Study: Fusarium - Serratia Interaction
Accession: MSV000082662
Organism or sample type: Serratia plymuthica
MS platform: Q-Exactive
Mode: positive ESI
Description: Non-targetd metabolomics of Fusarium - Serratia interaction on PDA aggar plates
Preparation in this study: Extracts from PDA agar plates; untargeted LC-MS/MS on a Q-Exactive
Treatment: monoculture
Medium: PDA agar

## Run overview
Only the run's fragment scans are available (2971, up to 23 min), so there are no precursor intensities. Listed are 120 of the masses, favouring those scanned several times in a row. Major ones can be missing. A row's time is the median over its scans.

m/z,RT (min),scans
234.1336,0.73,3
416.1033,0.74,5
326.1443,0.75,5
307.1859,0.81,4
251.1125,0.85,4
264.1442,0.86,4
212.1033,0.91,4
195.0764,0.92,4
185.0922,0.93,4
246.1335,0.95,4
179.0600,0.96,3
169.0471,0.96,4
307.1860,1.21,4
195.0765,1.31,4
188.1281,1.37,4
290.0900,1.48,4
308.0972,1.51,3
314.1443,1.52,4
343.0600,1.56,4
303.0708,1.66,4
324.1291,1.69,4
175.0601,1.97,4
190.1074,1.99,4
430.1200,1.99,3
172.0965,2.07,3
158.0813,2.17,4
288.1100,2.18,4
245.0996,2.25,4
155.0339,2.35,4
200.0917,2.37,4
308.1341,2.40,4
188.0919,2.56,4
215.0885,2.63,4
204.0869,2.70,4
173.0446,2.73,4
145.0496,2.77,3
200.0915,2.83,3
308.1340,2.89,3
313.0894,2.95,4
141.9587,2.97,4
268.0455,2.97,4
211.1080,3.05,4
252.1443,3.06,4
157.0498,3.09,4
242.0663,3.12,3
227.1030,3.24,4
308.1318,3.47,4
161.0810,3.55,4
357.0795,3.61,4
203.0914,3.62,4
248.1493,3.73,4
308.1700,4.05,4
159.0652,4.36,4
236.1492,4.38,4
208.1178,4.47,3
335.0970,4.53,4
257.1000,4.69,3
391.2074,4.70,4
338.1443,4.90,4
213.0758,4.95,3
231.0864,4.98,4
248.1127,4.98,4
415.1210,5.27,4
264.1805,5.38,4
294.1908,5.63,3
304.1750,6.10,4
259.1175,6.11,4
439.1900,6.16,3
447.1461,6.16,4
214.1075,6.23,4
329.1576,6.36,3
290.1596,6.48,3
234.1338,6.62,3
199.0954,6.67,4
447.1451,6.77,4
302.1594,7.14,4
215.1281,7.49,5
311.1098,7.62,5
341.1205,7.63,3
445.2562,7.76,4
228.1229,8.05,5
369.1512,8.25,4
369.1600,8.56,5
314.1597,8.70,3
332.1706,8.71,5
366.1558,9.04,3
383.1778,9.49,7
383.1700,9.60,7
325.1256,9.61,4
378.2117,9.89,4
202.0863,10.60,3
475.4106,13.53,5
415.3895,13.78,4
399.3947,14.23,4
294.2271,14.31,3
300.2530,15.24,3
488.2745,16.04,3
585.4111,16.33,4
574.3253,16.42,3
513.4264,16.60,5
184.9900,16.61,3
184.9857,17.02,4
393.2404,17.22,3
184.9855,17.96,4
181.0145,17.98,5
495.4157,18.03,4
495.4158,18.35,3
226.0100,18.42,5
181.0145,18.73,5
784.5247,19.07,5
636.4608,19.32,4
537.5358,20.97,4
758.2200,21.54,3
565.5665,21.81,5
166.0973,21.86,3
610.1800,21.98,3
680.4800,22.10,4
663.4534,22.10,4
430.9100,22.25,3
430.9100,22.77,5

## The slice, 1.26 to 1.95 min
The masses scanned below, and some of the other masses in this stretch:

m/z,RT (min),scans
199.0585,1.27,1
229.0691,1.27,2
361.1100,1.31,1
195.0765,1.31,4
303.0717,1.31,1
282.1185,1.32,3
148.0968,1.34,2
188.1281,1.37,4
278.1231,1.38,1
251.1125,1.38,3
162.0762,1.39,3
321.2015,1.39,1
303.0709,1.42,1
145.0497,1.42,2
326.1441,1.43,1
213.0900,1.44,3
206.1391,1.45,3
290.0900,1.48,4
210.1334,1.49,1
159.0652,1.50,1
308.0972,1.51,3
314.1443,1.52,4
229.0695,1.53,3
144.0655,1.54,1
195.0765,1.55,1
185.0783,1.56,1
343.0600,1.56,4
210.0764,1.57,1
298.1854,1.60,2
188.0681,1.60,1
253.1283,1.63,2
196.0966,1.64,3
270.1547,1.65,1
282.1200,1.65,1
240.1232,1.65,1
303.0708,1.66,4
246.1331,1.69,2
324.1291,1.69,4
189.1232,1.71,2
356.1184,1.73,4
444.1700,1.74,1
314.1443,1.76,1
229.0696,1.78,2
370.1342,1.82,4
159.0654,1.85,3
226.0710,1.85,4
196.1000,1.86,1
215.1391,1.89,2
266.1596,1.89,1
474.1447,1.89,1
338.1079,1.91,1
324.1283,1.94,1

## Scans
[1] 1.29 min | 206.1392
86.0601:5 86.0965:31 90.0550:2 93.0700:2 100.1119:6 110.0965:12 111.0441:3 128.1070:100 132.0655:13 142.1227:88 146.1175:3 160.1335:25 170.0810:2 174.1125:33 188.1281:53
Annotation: C9H20NO4+; most likely C9H19NO4 as [M+H]+. No structure assigned. Confidence 0.99. Class: Carboxylic acids and derivatives.
Structure candidates for C9H19NO4 [M+H]+, most likely first:
- 0.24 CC(C)CC(NC(C)C(O)O)C(=O)O
- 0.76 something else
Peaks:
- 86.0601 = C4H8NO+ (C5H12O3 lost)
- 86.0965 = C5H12N+ (C4H8O4 lost)
- 100.1119 = C6H14N+ (C3H6O4 lost)
- 110.0965 = C7H12N+
- 128.1070 = C7H14NO+ (C2H6O3 lost)
- 132.0655 = C5H10NO3+ (C4H10O lost)
- 142.1227 = C8H16NO+ (CH2O2 + H2O lost)
- 160.1335 = C8H18NO2+ (CH2O2 lost)
- 174.1125 = C8H16NO3+ (CH4O lost)
- 188.1281 = C9H18NO3+ (H2O lost)

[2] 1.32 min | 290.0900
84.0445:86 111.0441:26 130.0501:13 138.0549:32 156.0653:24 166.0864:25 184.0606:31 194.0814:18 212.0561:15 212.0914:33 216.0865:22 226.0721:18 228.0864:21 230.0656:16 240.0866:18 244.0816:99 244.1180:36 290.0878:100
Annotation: Best ion formula, uncertain: C11H16NO8+. Confidence 0.80.
Peaks:
- 84.0445 = C4H6NO+
- 111.0441 = C6H7O2+ (C5H9NO6 lost)
- 130.0501 = C5H8NO3+ (C6H8O5 lost)
- 138.0549 = C7H8NO2+ (C4H8O6 lost)
- 156.0653 = C7H10NO3+ (C4H6O5 lost)
- 166.0864 = C9H12NO2+ (C2H4O6 lost)
- 184.0606 = C8H10NO4+ (C3H6O4 lost)
- 194.0814 = C10H12NO3+ (CH4O5 lost)
- 212.0561 = C9H10NO5+ (C2H6O3 lost)
- 212.0914 = C10H14NO4+ (CH2O4 lost)
- 216.0865 = C9H14NO5+ (C2H2O3 lost)
- 226.0721 = C10H12NO5+ (CH2O2 + H2O lost)
- 228.0864 = C10H14NO5+ (CH2O3 lost)
- 230.0656 = C9H12NO6+ (C2H4O2 lost)
- 244.0816 = C10H14NO6+ (CH2O2 lost)
- 290.0878 = C11H16NO8+ precursor

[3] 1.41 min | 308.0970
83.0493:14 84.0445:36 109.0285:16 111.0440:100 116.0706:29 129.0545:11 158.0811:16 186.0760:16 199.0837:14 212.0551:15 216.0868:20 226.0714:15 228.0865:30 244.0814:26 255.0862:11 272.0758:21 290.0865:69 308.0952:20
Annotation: The ion is C11H18NO9+. Confidence 0.99.
Peaks:
- 83.0493 = C5H7O+
- 84.0445 = C4H6NO+
- 109.0285 = C6H5O2+ (C5H13NO7 lost)
- 111.0440 = C6H7O2+ (C5H11NO7 lost)
- 116.0706 = C5H10NO2+ (C6H8O7 lost)
- 129.0545 = C6H9O3+ (C5H9NO6 lost)
- 158.0811 = C7H12NO3+ (C4H6O6 lost)
- 186.0760 = C8H12NO4+ (C3H6O5 lost)
- 199.0837 = C9H13NO4+•
- 212.0551 = C9H10NO5+
- 216.0868 = C9H14NO5+ (C2H4O4 lost)
- 226.0714 = C10H12NO5+
- 228.0865 = C10H14NO5+ (CH4O4 lost)
- 244.0814 = C10H14NO6+ (CH2O2 + H2O lost)
- 272.0758 = C11H14NO7+ (2 H2O lost)
- 290.0865 = C11H16NO8+ (H2O lost)
- 308.0952 = C11H18NO9+ precursor

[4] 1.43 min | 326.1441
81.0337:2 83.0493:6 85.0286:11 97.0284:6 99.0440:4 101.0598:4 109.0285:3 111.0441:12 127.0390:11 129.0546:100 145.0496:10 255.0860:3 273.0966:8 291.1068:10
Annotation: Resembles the [M+NH4]+ spectrum of Palatinose (O=C(CO)C(O)C(O)C(O)COC1OC(CO)C(O)C(O)C1O, m/z 360.1500); the precursor differs by -H2O2. Formula C12H20O9, [M+NH4]+. The scaffold is a hypothesis.
Peaks:
- 81.0337 = C5H5O+
- 85.0286 = C4H5O2+
- 97.0284 = C5H5O2+
- 111.0441 = C6H7O2+
- 127.0390 = C6H7O3+
- 129.0546 = C6H9O3+ (C6H15NO6 lost)
- 145.0496 = C6H9O4+ (C6H15NO5 lost)
- 255.0860 = C12H15O6+
- 273.0966 = C12H17O7+ (2 H2O + NH3 lost)
- 291.1068 = C12H19O8+ (H2O + NH3 lost)

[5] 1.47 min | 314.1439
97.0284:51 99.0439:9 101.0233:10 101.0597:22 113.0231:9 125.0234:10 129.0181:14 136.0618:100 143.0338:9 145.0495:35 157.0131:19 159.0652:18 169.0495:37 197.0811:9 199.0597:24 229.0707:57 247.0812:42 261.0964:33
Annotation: C11H24NO9+; most likely C11H20O9 as [M+NH4]+. No structure assigned. A better scan would help confirm this. Confidence 0.72.
Peaks:
- 97.0284 = C5H5O2+
- 99.0439 = C5H7O2+
- 101.0233 = C4H5O3+
- 101.0597 = C5H9O2+
- 113.0231 = C5H5O3+
- 125.0234 = C6H5O3+
- 129.0181 = C5H5O4+
- 143.0338 = C6H7O4+
- 145.0495 = C6H9O4+
- 157.0131 = C6H5O5+
- 159.0652 = C7H11O4+
- 169.0495 = C8H9O4+
- 197.0811 = C10H13O4+
- 199.0597 = C9H11O5+
- 229.0707 = C10H13O6+
- 247.0812 = C10H15O7+
- 261.0964 = C11H17O7+ (2 H2O + NH3 lost)

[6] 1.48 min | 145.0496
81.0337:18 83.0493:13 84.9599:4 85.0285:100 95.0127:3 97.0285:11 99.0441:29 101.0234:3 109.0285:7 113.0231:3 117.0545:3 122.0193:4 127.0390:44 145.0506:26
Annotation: The ion is C6H9O4+. Confidence 1.00.
Peaks:
- 81.0337 = C5H5O+ (CH2O2 + H2O lost)
- 83.0493 = C5H7O+ (CH2O3 lost)
- 85.0285 = C4H5O2+ (C2H4O2 lost)
- 97.0285 = C5H5O2+ (CH4O2 lost)
- 99.0441 = C5H7O2+ (CH2O2 lost)
- 109.0285 = C6H5O2+ (2 H2O lost)
- 127.0390 = C6H7O3+ (H2O lost)
- 145.0506 = C6H9O4+ precursor

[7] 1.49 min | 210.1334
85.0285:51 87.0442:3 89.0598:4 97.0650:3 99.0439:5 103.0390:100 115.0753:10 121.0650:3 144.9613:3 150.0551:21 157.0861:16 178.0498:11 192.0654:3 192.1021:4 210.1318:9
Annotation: C8H20NO5+; most likely C8H16O5 as [M+NH4]+. No structure assigned. Confidence 0.86.
Peaks:
- 85.0285 = C4H5O2+
- 99.0439 = C5H7O2+
- 103.0390 = C4H7O3+
- 115.0753 = C6H11O2+
- 157.0861 = C8H13O3+ (2 H2O + NH3 lost)
- 210.1318 = C8H20NO5+ precursor

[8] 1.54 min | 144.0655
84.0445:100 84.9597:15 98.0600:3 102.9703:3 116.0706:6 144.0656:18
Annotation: The ion is C6H10NO3+. Confidence 1.00. Class: Carboxylic acids and derivatives.
Structure candidates, most likely first:
- 0.37 Methyl L-pyroglutamate, COC(=O)C1CCC(O)=N1 as [M+H]+
- 0.05 Glutamic acid gamma methyl ester, COC(=O)CCC(N)C(=O)O as [M+H-H2O]+
- 0.04 methyl glutamate, COC(=O)C(N)CCC(=O)O as [M+H-H2O]+
- 0.54 something else
Peaks:
- 84.0445 = C4H6NO+ (C2H4O2 lost)
- 116.0706 = C5H10NO2+ (CO lost)
- 144.0656 = C6H10NO3+ precursor

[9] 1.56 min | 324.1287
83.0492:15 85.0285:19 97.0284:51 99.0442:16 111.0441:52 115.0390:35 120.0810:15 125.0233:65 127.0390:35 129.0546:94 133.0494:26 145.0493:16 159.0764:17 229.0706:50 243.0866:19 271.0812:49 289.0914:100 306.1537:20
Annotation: C12H22NO9+; most likely C12H18O9 as [M+NH4]+. No structure assigned. Confidence 0.96.
Peaks:
- 83.0492 = C5H7O+
- 85.0285 = C4H5O2+
- 97.0284 = C5H5O2+
- 99.0442 = C5H7O2+
- 111.0441 = C6H7O2+
- 115.0390 = C5H7O3+
- 125.0233 = C6H5O3+
- 127.0390 = C6H7O3+ (C6H15NO6 lost)
- 129.0546 = C6H9O3+ (C6H13NO6 lost)
- 133.0494 = C5H9O4+ (C7H13NO5 lost)
- 145.0493 = C6H9O4+ (C6H13NO5 lost)
- 229.0706 = C10H13O6+
- 243.0866 = C11H15O6+
- 271.0812 = C12H15O7+ (2 H2O + NH3 lost)
- 289.0914 = C12H17O8+ (H2O + NH3 lost)

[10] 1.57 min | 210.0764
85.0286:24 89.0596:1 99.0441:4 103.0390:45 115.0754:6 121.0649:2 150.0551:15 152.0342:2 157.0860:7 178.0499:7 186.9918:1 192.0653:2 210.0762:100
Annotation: Best ion formula, uncertain: C10H12NO4+. Confidence 0.81.
Peaks:
- 85.0286 = C4H5O2+ (C6H7NO2 lost)
- 99.0441 = C5H7O2+ (C5H5NO2 lost)
- 103.0390 = C4H7O3+ (C6H5NO lost)
- 150.0551 = C8H8NO2+ (C2H4O2 lost)
- 152.0342 = C7H6NO3+ (C3H6O lost)
- 178.0499 = C9H8NO3+ (CH4O lost)
- 210.0762 = C10H12NO4+ precursor

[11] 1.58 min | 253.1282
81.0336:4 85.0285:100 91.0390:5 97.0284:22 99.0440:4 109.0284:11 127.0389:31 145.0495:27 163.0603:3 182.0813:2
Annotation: C10H21O7+; most likely C10H20O7 as [M+H]+. No structure assigned. Confidence 0.95.
Peaks:
- 81.0336 = C5H5O+
- 85.0285 = C4H5O2+
- 91.0390 = C3H7O3+ (C7H14O4 lost)
- 97.0284 = C5H5O2+
- 99.0440 = C5H7O2+
- 109.0284 = C6H5O2+
- 127.0389 = C6H7O3+

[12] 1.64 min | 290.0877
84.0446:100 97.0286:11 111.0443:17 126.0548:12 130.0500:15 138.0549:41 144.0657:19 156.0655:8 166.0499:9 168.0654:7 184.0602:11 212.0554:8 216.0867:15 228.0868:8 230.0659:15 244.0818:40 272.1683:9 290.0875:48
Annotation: Best ion formula, uncertain: C11H16NO8+. Confidence 0.80.
Peaks:
- 84.0446 = C4H6NO+
- 97.0286 = C5H5O2+ (C6H11NO6 lost)
- 111.0443 = C6H7O2+ (C5H9NO6 lost)
- 126.0548 = C6H8NO2+ (C5H8O6 lost)
- 130.0500 = C5H8NO3+ (C6H8O5 lost)
- 138.0549 = C7H8NO2+ (C4H8O6 lost)
- 144.0657 = C6H10NO3+ (C5H6O5 lost)
- 156.0655 = C7H10NO3+ (C4H6O5 lost)
- 166.0499 = C8H8NO3+ (C3H8O5 lost)
- 168.0654 = C8H10NO3+ (C3H6O5 lost)
- 184.0602 = C8H10NO4+ (C3H6O4 lost)
- 212.0554 = C9H10NO5+ (C2H6O3 lost)
- 216.0867 = C9H14NO5+ (C2H2O3 lost)
- 228.0868 = C10H14NO5+ (CH2O3 lost)
- 230.0659 = C9H12NO6+ (C2H4O2 lost)
- 244.0818 = C10H14NO6+ (CH2O2 lost)
- 290.0875 = C11H16NO8+ precursor

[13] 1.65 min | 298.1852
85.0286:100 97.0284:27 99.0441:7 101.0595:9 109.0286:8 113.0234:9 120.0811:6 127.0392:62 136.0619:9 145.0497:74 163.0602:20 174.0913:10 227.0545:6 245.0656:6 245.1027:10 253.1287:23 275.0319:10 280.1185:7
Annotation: Fragments with one fitting formula: 120.0811 C8H10N+, 109.0286 C6H5O2+, 97.0284 C5H5O2+, 85.0286 C4H5O2+.

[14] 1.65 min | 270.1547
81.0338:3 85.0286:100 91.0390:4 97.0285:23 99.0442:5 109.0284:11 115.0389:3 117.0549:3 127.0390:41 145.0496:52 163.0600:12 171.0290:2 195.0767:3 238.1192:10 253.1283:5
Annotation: Appears at about the same time as scan 11, and the two masses fit one molecule, C10H20O7, as [M+H]+ there and [M+NH4]+ here. So this ion is probably C10H24NO7+.
Peaks:
- 85.0286 = C4H5O2+
- 97.0285 = C5H5O2+
- 99.0442 = C5H7O2+
- 109.0284 = C6H5O2+
- 127.0390 = C6H7O3+
- 145.0496 = C6H9O4+
- 253.1283 = C10H21O7+ (NH3 lost)

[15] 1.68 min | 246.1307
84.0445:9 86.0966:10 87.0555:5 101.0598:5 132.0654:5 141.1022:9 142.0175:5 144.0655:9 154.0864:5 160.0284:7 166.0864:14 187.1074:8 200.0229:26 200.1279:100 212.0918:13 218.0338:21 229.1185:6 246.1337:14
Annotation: C11H20NO5+; most likely C11H19NO5 as [M+H]+. No structure assigned. Confidence 0.83. Class: Carboxylic acids and derivatives.
Peaks:
- 84.0445 = C4H6NO+ (C7H14O4 lost)
- 86.0966 = C5H12N+ (C6H8O5 lost)
- 101.0598 = C5H9O2+ (C6H11NO3 lost)
- 132.0654 = C5H10NO3+ (C6H10O2 lost)
- 144.0655 = C6H10NO3+ (C5H10O2 lost)
- 154.0864 = C8H12NO2+ (C3H8O3 lost)
- 166.0864 = C9H12NO2+
- 200.1279 = C10H18NO3+ (CH2O2 lost)
- 212.0918 = C10H14NO4+
- 246.1337 = C11H20NO5+ precursor

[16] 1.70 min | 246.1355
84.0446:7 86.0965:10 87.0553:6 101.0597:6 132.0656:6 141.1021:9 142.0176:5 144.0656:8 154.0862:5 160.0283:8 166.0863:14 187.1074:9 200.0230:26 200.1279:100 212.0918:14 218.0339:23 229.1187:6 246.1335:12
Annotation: Fragments with one fitting formula: 144.0656 C6H10NO3+, 132.0656 C5H10NO3+, 101.0597 C5H9O2+, 87.0553 C3H7N2O+, 86.0965 C5H12N+, 84.0446 C4H6NO+.

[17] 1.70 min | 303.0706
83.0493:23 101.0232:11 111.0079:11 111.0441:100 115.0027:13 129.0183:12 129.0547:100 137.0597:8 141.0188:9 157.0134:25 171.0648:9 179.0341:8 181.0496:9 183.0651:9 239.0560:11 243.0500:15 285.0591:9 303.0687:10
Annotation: The ion is C12H15O9+. Confidence 0.94.
Peaks:
- 83.0493 = C5H7O+
- 101.0232 = C4H5O3+
- 111.0079 = C5H3O3+ (C7H12O6 lost)
- 111.0441 = C6H7O2+ (C6H8O7 lost)
- 115.0027 = C4H3O4+ (C8H12O5 lost)
- 129.0183 = C5H5O4+ (C7H10O5 lost)
- 129.0547 = C6H9O3+ (C6H6O6 lost)
- 137.0597 = C8H9O2+ (C4H6O7 lost)
- 141.0188 = C6H5O4+ (C6H10O5 lost)
- 157.0134 = C6H5O5+ (C6H10O4 lost)
- 171.0648 = C8H11O4+ (C4H4O5 lost)
- 179.0341 = C9H7O4+ (C3H8O5 lost)
- 181.0496 = C9H9O4+ (C3H6O5 lost)
- 183.0651 = C9H11O4+ (C3H4O5 lost)
- 239.0560 = C11H11O6+ (CH2O2 + H2O lost)
- 243.0500 = C10H11O7+ (C2H4O2 lost)
- 285.0591 = C12H13O8+ (H2O lost)
- 303.0687 = C12H15O9+ precursor

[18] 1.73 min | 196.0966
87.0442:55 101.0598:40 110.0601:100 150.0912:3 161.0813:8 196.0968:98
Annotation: The ion is C10H14NO3+. Confidence 1.00.
Structure candidates for C10H13NO3 [M+H]+, most likely first:
- 0.07 4-(2-methyl-6-oxo-1-pyridinyl)butanoic acid, Cc1cccc(=O)n1CCCC(=O)O
- 0.04 4-(3-methyl-2-oxo-1-pyridinyl)butanoic acid, Cc1cccn(CCCC(=O)O)c1=O
- 0.04 4-(4-methyl-2-oxo-1-pyridinyl)butanoic acid, Cc1ccn(CCCC(=O)O)c(=O)c1
- 0.85 something else
Peaks:
- 87.0442 = C4H7O2+ (C6H7NO lost)
- 101.0598 = C5H9O2+ (C5H5NO lost)
- 110.0601 = C6H8NO+ (C4H6O2 lost)
- 196.0968 = C10H14NO3+ precursor

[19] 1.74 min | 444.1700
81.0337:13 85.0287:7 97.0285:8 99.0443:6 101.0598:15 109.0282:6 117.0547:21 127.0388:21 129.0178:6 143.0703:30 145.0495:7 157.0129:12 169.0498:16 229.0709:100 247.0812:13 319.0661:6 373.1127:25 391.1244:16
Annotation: C16H30NO13+; most likely C16H26O13 as [M+NH4]+. No structure assigned. Confidence 0.99.
Peaks:
- 81.0337 = C5H5O+
- 85.0287 = C4H5O2+
- 97.0285 = C5H5O2+
- 99.0443 = C5H7O2+
- 101.0598 = C5H9O2+
- 109.0282 = C6H5O2+
- 117.0547 = C5H9O3+
- 127.0388 = C6H7O3+
- 129.0178 = C5H5O4+
- 143.0703 = C7H11O3+
- 145.0495 = C6H9O4+
- 157.0129 = C6H5O5+
- 169.0498 = C8H9O4+
- 229.0709 = C10H13O6+
- 247.0812 = C10H15O7+ (C6H15NO6 lost)
- 373.1127 = C16H21O10+
- 391.1244 = C16H23O11+ (2 H2O + NH3 lost)

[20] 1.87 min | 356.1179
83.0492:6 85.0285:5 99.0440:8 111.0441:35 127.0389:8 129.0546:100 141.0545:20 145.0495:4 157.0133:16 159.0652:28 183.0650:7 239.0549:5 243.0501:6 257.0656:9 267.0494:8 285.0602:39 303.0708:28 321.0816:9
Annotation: C12H22NO11+; most likely C12H18O11 as [M+NH4]+. No structure assigned. Confidence 0.99.
Peaks:
- 83.0492 = C5H7O+
- 85.0285 = C4H5O2+
- 99.0440 = C5H7O2+
- 111.0441 = C6H7O2+
- 127.0389 = C6H7O3+
- 129.0546 = C6H9O3+
- 141.0545 = C7H9O3+
- 145.0495 = C6H9O4+
- 157.0133 = C6H5O5+
- 159.0652 = C7H11O4+ (C5H11NO7 lost)
- 183.0650 = C9H11O4+
- 239.0549 = C11H11O6+
- 243.0501 = C10H11O7+
- 257.0656 = C11H13O7+
- 267.0494 = C12H11O7+
- 285.0602 = C12H13O8+
- 303.0708 = C12H15O9+ (2 H2O + NH3 lost)
- 321.0816 = C12H17O10+ (H2O + NH3 lost)

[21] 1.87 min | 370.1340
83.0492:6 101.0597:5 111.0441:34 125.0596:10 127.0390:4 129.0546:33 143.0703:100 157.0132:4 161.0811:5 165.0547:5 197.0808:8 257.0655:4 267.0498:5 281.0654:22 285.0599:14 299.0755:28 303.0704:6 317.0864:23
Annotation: C13H24NO11+; most likely C13H20O11 as [M+NH4]+. No structure assigned. Confidence 0.99.
Peaks:
- 83.0492 = C5H7O+
- 101.0597 = C5H9O2+
- 111.0441 = C6H7O2+
- 125.0596 = C7H9O2+
- 129.0546 = C6H9O3+
- 143.0703 = C7H11O3+
- 161.0811 = C7H13O4+
- 165.0547 = C9H9O3+
- 197.0808 = C10H13O4+
- 257.0655 = C11H13O7+
- 267.0498 = C12H11O7+
- 281.0654 = C13H13O7+
- 285.0599 = C12H13O8+
- 299.0755 = C13H15O8+
- 303.0704 = C12H15O9+
- 317.0864 = C13H17O9+ (2 H2O + NH3 lost)

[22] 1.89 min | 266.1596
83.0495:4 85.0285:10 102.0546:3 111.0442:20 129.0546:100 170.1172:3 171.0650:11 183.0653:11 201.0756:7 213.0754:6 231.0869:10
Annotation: C11H24NO6+; most likely C11H20O6 as [M+NH4]+. No structure assigned. Confidence 0.75.
Peaks:
- 85.0285 = C4H5O2+
- 111.0442 = C6H7O2+
- 129.0546 = C6H9O3+
- 171.0650 = C8H11O4+

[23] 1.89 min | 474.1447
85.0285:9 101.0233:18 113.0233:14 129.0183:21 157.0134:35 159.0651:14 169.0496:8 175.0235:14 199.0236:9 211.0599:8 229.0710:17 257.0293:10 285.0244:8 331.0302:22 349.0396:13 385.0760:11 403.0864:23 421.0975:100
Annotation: C16H28NO15+; most likely C16H24O15 as [M+NH4]+. No structure assigned. Confidence 0.86.
Peaks:
- 85.0285 = C4H5O2+
- 101.0233 = C4H5O3+
- 113.0233 = C5H5O3+
- 129.0183 = C5H5O4+
- 157.0134 = C6H5O5+
- 159.0651 = C7H11O4+
- 169.0496 = C8H9O4+
- 175.0235 = C6H7O6+
- 199.0236 = C8H7O6+
- 211.0599 = C10H11O5+
- 229.0710 = C10H13O6+
- 257.0293 = C10H9O8+
- 385.0760 = C16H17O11+
- 403.0864 = C16H19O12+
- 421.0975 = C16H21O13+ (2 H2O + NH3 lost)

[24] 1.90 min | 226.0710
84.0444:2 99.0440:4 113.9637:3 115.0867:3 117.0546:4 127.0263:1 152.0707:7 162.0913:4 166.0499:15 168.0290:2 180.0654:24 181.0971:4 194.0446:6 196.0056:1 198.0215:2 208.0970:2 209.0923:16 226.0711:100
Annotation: The ion is C10H12NO5+. Confidence 1.00.
Peaks:
- 84.0444 = C4H6NO+ (C6H6O4 lost)
- 99.0440 = C5H7O2+ (C5H5NO3 lost)
- 117.0546 = C5H9O3+ (C5H3NO2 lost)
- 152.0707 = C8H10NO2+ (C2H2O3 lost)
- 166.0499 = C8H8NO3+ (C2H4O2 lost)
- 168.0290 = C7H6NO4+ (C3H6O lost)
- 180.0654 = C9H10NO3+ (CH2O2 lost)
- 194.0446 = C9H8NO4+ (CH4O lost)
- 226.0711 = C10H12NO5+ precursor

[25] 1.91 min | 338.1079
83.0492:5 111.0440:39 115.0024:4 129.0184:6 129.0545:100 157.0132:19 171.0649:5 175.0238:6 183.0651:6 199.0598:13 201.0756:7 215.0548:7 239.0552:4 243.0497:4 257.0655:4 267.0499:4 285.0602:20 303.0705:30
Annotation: The ion is C12H20NO10+. Confidence 1.00.
Peaks:
- 83.0492 = C5H7O+
- 111.0440 = C6H7O2+
- 115.0024 = C4H3O4+
- 129.0184 = C5H5O4+
- 129.0545 = C6H9O3+
- 157.0132 = C6H5O5+ (C6H15NO5 lost)
- 171.0649 = C8H11O4+ (C4H9NO6 lost)
- 175.0238 = C6H7O6+ (C6H13NO4 lost)
- 183.0651 = C9H11O4+ (C3H9NO6 lost)
- 199.0598 = C9H11O5+ (C3H9NO5 lost)
- 201.0756 = C9H13O5+ (C3H7NO5 lost)
- 215.0548 = C9H11O6+ (C3H9NO4 lost)
- 243.0497 = C10H11O7+
- 257.0655 = C11H13O7+
- 267.0499 = C12H11O7+
- 285.0602 = C12H13O8+ (2 H2O + NH3 lost)
- 303.0705 = C12H15O9+ (H2O + NH3 lost)

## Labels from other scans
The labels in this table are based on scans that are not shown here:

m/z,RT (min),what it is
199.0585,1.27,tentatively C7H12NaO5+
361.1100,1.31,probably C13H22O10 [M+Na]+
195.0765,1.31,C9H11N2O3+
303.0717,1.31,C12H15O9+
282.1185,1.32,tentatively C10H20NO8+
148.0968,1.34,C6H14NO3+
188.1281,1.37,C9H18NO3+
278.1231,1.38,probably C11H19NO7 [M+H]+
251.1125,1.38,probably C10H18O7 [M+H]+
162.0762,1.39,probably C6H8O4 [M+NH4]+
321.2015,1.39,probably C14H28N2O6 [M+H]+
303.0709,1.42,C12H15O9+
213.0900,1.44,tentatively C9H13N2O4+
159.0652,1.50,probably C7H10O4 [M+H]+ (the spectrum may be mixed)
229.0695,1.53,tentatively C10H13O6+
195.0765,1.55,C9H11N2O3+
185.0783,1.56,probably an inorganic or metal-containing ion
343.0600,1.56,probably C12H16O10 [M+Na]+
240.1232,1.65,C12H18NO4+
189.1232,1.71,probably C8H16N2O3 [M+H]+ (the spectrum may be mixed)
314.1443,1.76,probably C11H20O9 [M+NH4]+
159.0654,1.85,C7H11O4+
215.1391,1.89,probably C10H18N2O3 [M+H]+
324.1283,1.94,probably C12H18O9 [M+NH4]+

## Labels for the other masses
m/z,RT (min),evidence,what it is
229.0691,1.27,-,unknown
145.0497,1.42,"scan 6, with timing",probably [M+H]+ of the molecule that gives 162.0762 (C6H8O4)
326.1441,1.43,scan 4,probably C12H20O9 [M+NH4]+
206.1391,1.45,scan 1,probably C9H19NO4 [M+H]+
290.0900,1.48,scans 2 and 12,tentatively C11H16NO8+
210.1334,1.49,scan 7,probably C8H16O5 [M+NH4]+
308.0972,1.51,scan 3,C11H18NO9+
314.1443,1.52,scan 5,probably C11H20O9 [M+NH4]+
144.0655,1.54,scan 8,C6H10NO3+
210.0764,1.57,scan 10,tentatively C10H12NO4+
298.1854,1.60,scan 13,unknown
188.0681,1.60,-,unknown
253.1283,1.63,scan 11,probably C10H20O7 [M+H]+
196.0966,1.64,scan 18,C10H14NO3+
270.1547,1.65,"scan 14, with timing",probably [M+NH4]+ of the molecule that gives 253.1283 (C10H20O7)
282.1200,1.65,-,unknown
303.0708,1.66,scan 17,C12H15O9+
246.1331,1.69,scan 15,probably C11H19NO5 [M+H]+
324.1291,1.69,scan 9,probably C12H18O9 [M+NH4]+
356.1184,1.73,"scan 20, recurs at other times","probably C12H18O11 [M+NH4]+ (perhaps background, or a peak's tail)"
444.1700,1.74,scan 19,probably C16H26O13 [M+NH4]+
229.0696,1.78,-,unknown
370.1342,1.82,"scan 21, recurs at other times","probably C13H20O11 [M+NH4]+ (perhaps background, or a peak's tail)"
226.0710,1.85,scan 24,C10H12NO5+
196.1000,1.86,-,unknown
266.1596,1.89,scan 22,probably C11H20O6 [M+NH4]+
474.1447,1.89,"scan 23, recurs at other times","probably C16H24O15 [M+NH4]+ (perhaps background, or a peak's tail)"
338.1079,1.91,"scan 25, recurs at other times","C12H20NO10+ (perhaps background, or a peak's tail)"

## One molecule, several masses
- At 1.39 min, 2 masses probably come from one molecule, C6H8O4: 162.0762 [M+NH4]+ and 145.0497 [M+H]+.
- At 1.63 min, 2 masses probably come from one molecule, C10H20O7: 253.1283 [M+H]+ and 270.1547 [M+NH4]+.